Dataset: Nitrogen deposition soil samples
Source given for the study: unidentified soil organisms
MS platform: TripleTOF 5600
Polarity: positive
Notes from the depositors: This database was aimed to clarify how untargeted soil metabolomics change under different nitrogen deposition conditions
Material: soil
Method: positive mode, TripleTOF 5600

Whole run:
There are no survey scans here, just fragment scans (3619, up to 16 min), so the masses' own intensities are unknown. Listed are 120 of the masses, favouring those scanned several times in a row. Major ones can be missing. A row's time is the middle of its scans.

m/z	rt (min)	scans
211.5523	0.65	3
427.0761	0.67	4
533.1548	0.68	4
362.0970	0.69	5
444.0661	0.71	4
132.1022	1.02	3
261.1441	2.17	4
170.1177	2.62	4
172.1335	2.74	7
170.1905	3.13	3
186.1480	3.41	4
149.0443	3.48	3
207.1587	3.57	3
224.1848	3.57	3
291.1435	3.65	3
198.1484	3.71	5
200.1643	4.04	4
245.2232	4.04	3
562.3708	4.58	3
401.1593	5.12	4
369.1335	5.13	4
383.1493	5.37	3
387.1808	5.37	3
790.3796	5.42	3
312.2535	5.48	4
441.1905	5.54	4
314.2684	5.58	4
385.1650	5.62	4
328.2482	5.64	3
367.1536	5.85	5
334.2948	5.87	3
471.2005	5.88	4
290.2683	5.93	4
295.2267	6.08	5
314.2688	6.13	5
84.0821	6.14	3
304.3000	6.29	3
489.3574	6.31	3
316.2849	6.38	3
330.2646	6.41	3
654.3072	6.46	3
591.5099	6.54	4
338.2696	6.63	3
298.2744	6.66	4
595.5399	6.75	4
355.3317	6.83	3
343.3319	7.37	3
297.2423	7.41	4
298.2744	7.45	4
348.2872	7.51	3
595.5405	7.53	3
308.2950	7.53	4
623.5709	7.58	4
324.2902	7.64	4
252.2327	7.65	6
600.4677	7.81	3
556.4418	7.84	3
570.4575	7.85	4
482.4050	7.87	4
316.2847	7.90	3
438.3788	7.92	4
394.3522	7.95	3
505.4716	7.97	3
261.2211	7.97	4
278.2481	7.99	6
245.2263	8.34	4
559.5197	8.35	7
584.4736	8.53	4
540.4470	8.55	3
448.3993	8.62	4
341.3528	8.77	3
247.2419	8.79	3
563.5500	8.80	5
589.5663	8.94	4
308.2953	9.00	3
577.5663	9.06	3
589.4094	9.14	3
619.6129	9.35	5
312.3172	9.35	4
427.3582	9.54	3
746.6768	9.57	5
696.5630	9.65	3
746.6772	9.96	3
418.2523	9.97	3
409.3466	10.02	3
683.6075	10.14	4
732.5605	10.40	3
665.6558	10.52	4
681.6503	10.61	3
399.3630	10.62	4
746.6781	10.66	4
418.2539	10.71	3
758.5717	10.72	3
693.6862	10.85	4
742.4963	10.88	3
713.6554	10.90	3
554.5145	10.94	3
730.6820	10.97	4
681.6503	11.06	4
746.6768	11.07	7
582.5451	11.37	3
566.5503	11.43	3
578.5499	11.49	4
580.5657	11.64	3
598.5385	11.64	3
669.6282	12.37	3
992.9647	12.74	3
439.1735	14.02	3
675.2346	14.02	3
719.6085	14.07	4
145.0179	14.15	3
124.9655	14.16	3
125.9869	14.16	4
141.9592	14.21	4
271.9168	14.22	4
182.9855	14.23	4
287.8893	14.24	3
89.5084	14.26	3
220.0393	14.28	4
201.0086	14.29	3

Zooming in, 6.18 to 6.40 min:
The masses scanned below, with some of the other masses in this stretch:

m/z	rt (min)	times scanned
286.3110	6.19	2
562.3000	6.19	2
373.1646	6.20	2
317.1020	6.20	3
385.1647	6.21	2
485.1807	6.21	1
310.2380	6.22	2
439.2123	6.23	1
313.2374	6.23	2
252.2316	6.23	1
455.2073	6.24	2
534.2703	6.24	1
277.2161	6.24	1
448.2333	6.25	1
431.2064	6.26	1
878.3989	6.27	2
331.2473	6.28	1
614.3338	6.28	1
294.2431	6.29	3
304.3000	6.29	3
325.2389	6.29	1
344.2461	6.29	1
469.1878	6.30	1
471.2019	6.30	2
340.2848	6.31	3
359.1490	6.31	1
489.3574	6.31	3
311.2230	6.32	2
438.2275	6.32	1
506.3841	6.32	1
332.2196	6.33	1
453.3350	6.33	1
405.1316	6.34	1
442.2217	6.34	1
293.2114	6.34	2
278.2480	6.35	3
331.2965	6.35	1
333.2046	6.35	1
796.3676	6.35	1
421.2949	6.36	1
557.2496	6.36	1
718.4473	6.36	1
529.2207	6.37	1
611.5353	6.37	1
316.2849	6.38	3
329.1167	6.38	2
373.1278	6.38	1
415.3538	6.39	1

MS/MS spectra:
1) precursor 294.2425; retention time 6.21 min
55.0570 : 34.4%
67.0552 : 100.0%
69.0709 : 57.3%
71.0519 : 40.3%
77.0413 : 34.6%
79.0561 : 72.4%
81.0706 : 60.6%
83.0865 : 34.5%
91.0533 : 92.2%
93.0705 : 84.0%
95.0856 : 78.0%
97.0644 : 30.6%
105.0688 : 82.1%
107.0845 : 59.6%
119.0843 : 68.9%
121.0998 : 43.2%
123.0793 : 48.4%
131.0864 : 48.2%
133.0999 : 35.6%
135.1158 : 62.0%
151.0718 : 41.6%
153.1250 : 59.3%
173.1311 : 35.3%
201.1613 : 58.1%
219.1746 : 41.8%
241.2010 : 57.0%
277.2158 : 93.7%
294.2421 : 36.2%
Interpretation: Ion formula C18H32NO2+; adduct and structure open. This scan alone may not settle the call.

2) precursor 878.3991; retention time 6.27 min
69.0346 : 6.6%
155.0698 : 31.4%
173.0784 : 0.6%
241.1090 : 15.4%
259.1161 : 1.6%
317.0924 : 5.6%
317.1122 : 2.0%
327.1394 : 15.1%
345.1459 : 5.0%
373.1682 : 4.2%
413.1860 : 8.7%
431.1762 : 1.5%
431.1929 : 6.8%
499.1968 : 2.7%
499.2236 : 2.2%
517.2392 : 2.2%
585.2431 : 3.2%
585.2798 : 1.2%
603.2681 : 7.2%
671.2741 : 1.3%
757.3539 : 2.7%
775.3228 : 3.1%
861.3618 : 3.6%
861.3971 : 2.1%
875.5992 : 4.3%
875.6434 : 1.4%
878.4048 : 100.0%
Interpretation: Ion formula probably C40H64NO20+. Confidence 0.58.
Assigned peaks: 69.0346 C4H5O+; 155.0698 C8H11O3+; 241.1090 C12H17O5+; 327.1394 C23H19O2+; 373.1682 C24H23NO3+•; 413.1860 C23H27NO6+•; 431.1762 C16H31O13+; 431.1929 C20H31O10+; 603.2681 C28H43O14+; 671.2741 C28H47O18+; 775.3228 C39H51O16+; 878.4048 C40H64NO20+ (precursor)

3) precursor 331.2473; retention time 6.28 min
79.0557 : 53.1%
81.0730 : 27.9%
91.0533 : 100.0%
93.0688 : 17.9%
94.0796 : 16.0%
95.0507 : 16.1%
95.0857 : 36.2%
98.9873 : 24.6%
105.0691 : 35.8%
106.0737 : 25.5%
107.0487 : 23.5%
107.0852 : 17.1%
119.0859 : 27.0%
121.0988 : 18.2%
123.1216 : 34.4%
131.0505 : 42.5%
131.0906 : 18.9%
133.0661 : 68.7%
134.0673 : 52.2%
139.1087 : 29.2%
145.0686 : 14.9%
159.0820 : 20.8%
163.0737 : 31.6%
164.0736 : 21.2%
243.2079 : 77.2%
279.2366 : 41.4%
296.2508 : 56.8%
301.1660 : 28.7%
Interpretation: Ion formula probably C18H35O5+. This ion alone may not settle the call. Some main peaks are unassigned, so the spectrum may be mixed.

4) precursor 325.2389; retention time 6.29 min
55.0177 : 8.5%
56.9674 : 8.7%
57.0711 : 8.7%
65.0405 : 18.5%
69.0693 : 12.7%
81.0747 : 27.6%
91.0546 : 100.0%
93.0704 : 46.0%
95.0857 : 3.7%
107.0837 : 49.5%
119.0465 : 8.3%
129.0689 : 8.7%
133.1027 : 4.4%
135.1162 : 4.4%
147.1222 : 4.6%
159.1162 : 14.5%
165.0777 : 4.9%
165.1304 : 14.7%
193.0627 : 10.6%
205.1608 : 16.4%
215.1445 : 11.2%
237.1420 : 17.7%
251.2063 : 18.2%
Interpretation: Ion formula probably C19H33O4+. This scan alone may not settle the call. Some main peaks are unassigned, so the spectrum may be mixed.

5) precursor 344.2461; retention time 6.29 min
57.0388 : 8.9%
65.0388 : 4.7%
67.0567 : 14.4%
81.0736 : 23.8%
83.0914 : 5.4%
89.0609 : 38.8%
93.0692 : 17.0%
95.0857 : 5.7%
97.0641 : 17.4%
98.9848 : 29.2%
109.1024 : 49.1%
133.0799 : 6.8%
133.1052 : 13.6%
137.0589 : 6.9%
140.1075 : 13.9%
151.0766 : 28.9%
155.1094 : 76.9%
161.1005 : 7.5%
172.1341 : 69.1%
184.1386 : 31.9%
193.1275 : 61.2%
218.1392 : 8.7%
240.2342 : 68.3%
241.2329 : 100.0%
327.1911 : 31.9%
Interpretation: Low-mass fragments fit 172.1341 C9H18NO2+, 140.1075 C8H14NO+, 109.1024 C8H13+, 95.0857 C7H11+, 89.0609 C4H9O2+. Possible markers: 89.0609 (polyethylene glycol unit).

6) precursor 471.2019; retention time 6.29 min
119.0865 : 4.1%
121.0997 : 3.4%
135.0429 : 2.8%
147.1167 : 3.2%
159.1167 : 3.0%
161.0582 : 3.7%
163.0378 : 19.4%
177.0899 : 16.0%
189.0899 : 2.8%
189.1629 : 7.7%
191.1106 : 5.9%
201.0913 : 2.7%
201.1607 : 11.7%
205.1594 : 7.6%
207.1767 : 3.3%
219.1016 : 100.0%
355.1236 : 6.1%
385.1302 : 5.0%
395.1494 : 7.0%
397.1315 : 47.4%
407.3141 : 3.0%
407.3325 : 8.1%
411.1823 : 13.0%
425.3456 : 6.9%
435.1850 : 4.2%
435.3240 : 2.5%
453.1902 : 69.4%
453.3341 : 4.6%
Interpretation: Ion formula probably C26H31O8+. This scan alone may not settle the call. Confidence 0.85.
Assigned peaks: 119.0865 C9H11+; 189.1629 C14H21+; 205.1594 C14H21O+; 219.1016 C13H15O3+; 385.1302 C21H21O7+ (loss of C5H10O); 395.1494 C23H23O6+ (loss of C3H8O2); 411.1823 C24H27O6+ (loss of C2H4O2); 453.1902 C26H29O7+ (loss of H2O)

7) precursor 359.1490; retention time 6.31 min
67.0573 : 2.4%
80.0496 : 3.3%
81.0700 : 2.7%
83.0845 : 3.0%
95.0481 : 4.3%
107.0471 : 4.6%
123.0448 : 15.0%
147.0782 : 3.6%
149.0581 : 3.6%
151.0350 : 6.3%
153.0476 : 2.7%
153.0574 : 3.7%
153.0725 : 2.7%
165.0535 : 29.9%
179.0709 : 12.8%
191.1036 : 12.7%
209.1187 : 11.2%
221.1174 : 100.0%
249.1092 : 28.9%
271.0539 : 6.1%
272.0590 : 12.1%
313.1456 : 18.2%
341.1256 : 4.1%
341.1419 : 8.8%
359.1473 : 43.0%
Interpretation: Ion C20H23O6+, likely [M+H]+ of C20H22O6; structure open. Confidence 0.87.
Assigned peaks: 123.0448 C7H7O2+; 179.0709 C10H11O3+; 209.1187 C12H17O3+; 221.1174 C13H17O3+; 313.1456 C19H21O4+ (loss of CH2O2); 359.1473 C20H23O6+ (precursor)

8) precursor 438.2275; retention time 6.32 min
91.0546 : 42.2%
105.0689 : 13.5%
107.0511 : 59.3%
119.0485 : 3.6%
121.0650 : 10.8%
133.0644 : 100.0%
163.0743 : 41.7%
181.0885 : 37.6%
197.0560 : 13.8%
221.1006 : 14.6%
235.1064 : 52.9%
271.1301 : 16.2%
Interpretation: Ion formula probably C26H32NO5+. This scan alone may not settle the call.

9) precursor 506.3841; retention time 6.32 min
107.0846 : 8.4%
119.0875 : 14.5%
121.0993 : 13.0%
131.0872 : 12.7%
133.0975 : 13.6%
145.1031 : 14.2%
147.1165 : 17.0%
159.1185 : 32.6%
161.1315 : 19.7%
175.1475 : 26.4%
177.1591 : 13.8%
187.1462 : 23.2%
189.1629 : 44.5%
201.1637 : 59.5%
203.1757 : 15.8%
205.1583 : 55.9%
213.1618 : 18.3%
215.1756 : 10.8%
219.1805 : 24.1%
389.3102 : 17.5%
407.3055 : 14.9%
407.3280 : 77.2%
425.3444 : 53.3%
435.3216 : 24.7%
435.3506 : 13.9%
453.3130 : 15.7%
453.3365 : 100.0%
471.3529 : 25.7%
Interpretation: Likely euscaphic acid, CC1CCC2(C(=O)O)CCC3(C)C(=CCC4C5(C)CC(O)C(O)C(C)(C)C5CCC43C)C2C1(C)O or a close isomer (C30H48O5, [M+NH4]+). Confidence 0.74.
Assigned peaks: 107.0846 C8H11+; 147.1165 C11H15+; 175.1475 C13H19+; 189.1629 C14H21+; 201.1637 C15H21+; 205.1583 C14H21O+; 389.3102 C28H39N+•; 407.3055 C24H41NO4+•; 425.3444 C29H45O2+; 435.3506 C30H45NO+•; 453.3365 C30H45O3+ (loss of 2 H2O + NH3)
Structure candidates for C30H48O5 [M+NH4]+, most likely first: euscaphic acid, CC1CCC2(C(=O)O)CCC3(C)C(=CCC4C5(C)CC(O)C(O)C(C)(C)C5CCC43C)C2C1(C)O: 9%; arjunic acid, CC1(C)CCC2(C(=O)O)CCC3(C)C(=CCC4C5(C)CC(O)C(O)C(C)(C)C5CCC43C)C2C1O: 5%; not listed: 86%

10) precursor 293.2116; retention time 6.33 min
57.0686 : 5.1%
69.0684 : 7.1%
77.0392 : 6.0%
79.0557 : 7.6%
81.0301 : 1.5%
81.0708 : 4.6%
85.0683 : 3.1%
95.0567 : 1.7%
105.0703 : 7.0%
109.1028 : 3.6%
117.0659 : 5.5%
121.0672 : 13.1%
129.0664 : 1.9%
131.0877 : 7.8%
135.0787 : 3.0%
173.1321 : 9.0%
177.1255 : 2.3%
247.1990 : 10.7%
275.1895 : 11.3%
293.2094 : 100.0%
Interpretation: Ion formula C18H29O3+; adduct and structure open. This scan alone may not settle the call.

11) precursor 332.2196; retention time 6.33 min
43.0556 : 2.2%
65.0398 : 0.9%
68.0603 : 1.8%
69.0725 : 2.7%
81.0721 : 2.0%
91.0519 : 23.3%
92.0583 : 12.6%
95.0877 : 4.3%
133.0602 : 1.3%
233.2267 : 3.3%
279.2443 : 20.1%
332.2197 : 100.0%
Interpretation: Ion formula C18H31NNaO3+; adduct and structure open. This ion alone may not settle the call.

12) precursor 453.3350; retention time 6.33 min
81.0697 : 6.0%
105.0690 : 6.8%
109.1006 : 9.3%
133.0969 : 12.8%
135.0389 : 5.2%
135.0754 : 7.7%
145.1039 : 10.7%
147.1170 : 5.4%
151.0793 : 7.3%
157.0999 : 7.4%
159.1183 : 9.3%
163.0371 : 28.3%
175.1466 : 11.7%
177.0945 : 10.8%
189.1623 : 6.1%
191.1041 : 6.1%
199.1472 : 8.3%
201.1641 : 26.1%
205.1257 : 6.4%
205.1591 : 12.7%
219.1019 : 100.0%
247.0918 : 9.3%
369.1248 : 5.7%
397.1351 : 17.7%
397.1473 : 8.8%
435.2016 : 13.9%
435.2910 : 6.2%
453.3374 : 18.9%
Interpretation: Ion formula probably C30H45O3+. Confidence 0.87.
Assigned peaks: 81.0697 C6H9+; 105.0690 C8H9+; 109.1006 C8H13+; 147.1170 C11H15+; 199.1472 C15H19+; 201.1641 C15H21+; 205.1591 C14H21O+; 219.1019 C13H15O3+; 453.3374 C30H45O3+ (precursor)

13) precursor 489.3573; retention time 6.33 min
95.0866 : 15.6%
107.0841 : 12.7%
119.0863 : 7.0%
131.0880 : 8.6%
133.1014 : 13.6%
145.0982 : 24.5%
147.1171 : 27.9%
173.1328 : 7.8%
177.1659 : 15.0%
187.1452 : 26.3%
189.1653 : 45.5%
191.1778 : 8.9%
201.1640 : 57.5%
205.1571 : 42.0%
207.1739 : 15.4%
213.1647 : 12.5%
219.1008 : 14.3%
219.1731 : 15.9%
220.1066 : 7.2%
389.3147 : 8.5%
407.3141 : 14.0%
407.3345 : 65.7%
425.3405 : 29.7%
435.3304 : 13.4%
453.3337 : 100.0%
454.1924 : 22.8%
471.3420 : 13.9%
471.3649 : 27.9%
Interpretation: Elutes with scan 9, and together they fit one molecule, C30H48O5, as [M+NH4]+ there and [M+H]+ here. The ion is then C30H49O5+.

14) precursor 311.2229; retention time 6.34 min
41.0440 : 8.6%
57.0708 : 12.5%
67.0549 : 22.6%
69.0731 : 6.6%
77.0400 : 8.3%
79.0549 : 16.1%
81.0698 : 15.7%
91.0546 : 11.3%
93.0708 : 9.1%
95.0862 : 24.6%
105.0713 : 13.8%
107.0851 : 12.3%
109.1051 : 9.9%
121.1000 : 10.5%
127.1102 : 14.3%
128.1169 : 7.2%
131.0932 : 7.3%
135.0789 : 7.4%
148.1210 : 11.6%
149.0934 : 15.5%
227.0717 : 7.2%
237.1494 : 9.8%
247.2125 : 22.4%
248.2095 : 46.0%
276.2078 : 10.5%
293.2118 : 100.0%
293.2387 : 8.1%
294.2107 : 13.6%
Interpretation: Ion formula probably C18H31O4+. Confidence 0.63.
Assigned peaks: 57.0708 C4H9+; 67.0549 C5H7+; 79.0549 C6H7+; 81.0698 C6H9+; 91.0546 C7H7+; 93.0708 C7H9+; 95.0862 C7H11+; 107.0851 C8H11+; 237.1494 C14H21O3+ (loss of C4H10O); 276.2078 C18H28O2+•; 293.2118 C18H29O3+ (loss of H2O)

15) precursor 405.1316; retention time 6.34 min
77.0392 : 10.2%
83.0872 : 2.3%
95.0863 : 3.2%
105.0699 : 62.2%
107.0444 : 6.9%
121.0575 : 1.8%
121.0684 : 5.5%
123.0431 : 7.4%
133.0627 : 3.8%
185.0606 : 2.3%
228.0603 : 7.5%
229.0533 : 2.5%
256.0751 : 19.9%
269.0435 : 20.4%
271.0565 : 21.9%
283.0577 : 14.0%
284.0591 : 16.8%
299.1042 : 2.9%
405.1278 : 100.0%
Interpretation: Low-mass fragments fit 105.0699 C8H9+, 95.0863 C7H11+, 77.0392 C6H5+.

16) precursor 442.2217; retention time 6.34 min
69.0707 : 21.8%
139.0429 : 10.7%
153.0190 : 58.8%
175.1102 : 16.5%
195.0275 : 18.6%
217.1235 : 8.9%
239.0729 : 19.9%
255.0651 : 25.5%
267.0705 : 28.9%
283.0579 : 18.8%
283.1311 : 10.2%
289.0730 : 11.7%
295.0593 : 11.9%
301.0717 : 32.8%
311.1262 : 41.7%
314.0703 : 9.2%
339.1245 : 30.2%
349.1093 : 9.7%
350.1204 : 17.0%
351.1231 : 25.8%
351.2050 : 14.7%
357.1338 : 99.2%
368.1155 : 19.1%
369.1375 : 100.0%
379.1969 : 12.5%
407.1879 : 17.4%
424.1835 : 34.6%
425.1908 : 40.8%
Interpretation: Ion C25H32NO6+, likely [M+NH4]+ of C25H28O6; structure open. Confidence 0.92.
Assigned peaks: 69.0707 C5H9+; 153.0190 C7H5O4+; 217.1235 C14H17O2+; 255.0651 C15H11O4+; 289.0730 C15H13O6+; 301.0717 C16H13O6+; 311.1262 C19H19O4+; 339.1245 C20H19O5+; 351.2050 C19H29NO5+•; 357.1338 C20H21O6+ (loss of C5H11N); 407.1879 C25H27O5+ (loss of H2O + NH3)
Structure candidates for C25H28O6 [M+NH4]+, most likely first: Sigmoidin A, CC(C)=CCc1cc(C2CC(=O)c3c(O)cc(O)cc3O2)c(CC=C(C)C)c(O)c1O: 18%; Cathayanon H, CC(C)=CCc1cc(C2Oc3cc(O)cc(O)c3C(=O)C2O)cc(CC=C(C)C)c1O: 8%; not listed: 74%

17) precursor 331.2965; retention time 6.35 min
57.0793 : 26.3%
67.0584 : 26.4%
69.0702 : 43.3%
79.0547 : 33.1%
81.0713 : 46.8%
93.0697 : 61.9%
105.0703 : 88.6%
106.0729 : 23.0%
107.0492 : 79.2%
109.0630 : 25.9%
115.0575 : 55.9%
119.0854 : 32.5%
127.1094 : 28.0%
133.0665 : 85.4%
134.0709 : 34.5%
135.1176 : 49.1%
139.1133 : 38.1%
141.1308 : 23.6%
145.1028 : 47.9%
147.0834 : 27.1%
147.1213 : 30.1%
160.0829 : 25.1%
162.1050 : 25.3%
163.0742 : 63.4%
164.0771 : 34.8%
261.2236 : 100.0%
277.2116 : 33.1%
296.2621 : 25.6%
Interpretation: Ion formula probably C18H39N2O3+. This ion alone may not settle the call.

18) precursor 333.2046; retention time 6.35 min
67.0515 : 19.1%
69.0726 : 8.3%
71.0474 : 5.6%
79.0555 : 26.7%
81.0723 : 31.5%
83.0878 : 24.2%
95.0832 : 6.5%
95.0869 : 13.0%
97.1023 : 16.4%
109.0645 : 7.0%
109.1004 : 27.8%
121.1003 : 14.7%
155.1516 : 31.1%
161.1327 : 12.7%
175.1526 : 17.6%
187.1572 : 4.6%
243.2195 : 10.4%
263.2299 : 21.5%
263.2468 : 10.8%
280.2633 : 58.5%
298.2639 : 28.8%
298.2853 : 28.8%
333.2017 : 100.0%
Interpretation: Ion formula probably C18H30NaO4+. This ion alone may not settle the call.

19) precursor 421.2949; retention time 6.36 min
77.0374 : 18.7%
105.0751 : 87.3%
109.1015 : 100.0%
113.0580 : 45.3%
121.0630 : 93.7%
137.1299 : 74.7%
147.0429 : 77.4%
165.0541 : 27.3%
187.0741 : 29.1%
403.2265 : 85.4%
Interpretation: Ion formula probably C25H41O5+. This scan alone may not settle the call.

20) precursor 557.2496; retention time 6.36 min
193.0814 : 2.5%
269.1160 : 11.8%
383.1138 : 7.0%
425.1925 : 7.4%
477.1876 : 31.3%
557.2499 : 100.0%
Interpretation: Ion formula probably C32H38NaO7+. This ion alone may not settle the call. Confidence 0.76.
Assigned peaks: 383.1138 C21H19O7+; 425.1925 C23H30NaO6+; 477.1876 C26H30NaO7+ (loss of C6H8); 557.2499 C32H38NaO7+ (precursor)

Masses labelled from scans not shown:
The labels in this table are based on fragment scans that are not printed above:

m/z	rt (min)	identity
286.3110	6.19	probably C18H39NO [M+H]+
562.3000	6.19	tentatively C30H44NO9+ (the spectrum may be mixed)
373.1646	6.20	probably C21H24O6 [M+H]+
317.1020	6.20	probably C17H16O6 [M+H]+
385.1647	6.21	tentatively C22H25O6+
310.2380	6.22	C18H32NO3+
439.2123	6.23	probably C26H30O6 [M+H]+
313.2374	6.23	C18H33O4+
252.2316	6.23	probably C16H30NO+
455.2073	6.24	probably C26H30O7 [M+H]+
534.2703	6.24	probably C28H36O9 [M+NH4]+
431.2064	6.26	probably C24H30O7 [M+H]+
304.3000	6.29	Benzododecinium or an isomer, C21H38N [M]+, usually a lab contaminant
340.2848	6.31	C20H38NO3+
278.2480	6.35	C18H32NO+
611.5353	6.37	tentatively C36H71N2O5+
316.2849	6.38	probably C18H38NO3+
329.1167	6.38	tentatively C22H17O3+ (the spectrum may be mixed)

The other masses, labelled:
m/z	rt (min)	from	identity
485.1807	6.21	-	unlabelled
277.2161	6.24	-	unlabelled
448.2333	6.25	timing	probably [M+NH4]+ of the molecule that gives 431.2064 (C24H30O7)
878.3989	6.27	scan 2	tentatively C40H64NO20+
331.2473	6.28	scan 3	tentatively C18H35O5+ (the spectrum may be mixed)
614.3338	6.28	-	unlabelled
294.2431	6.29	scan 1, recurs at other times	probably C18H32NO2+ (perhaps background, or a peak's tail)
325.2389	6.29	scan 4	tentatively C19H33O4+ (the spectrum may be mixed)
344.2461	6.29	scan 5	unlabelled
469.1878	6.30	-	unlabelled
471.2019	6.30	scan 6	tentatively C26H31O8+
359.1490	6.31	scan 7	probably C20H22O6 [M+H]+
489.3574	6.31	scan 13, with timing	probably [M+H]+ of the molecule that gives 506.3841 (likely euscaphic acid or an isomer)
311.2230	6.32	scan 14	tentatively C18H31O4+
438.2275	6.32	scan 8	tentatively C26H32NO5+
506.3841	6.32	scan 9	likely euscaphic acid or an isomer, C30H48O5 [M+NH4]+
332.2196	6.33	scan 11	probably C18H31NNaO3+
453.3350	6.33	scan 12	tentatively C30H45O3+
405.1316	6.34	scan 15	unlabelled
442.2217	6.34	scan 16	probably C25H28O6 [M+NH4]+
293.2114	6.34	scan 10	probably C18H29O3+
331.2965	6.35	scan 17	tentatively C18H39N2O3+
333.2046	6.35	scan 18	tentatively C18H30NaO4+
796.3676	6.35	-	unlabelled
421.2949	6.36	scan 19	tentatively C25H41O5+
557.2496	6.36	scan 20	tentatively C32H38NaO7+
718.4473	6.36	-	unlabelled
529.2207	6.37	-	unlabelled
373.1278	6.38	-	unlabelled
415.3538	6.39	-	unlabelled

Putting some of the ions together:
- At 6.26 min, 2 masses probably come from one molecule, C24H30O7: 431.2064 [M+H]+ and 448.2333 [M+NH4]+.
- At 6.32 min, 2 masses probably come from one molecule, likely euscaphic acid or an isomer (C30H48O5): 506.3841 [M+NH4]+ and 489.3574 [M+H]+.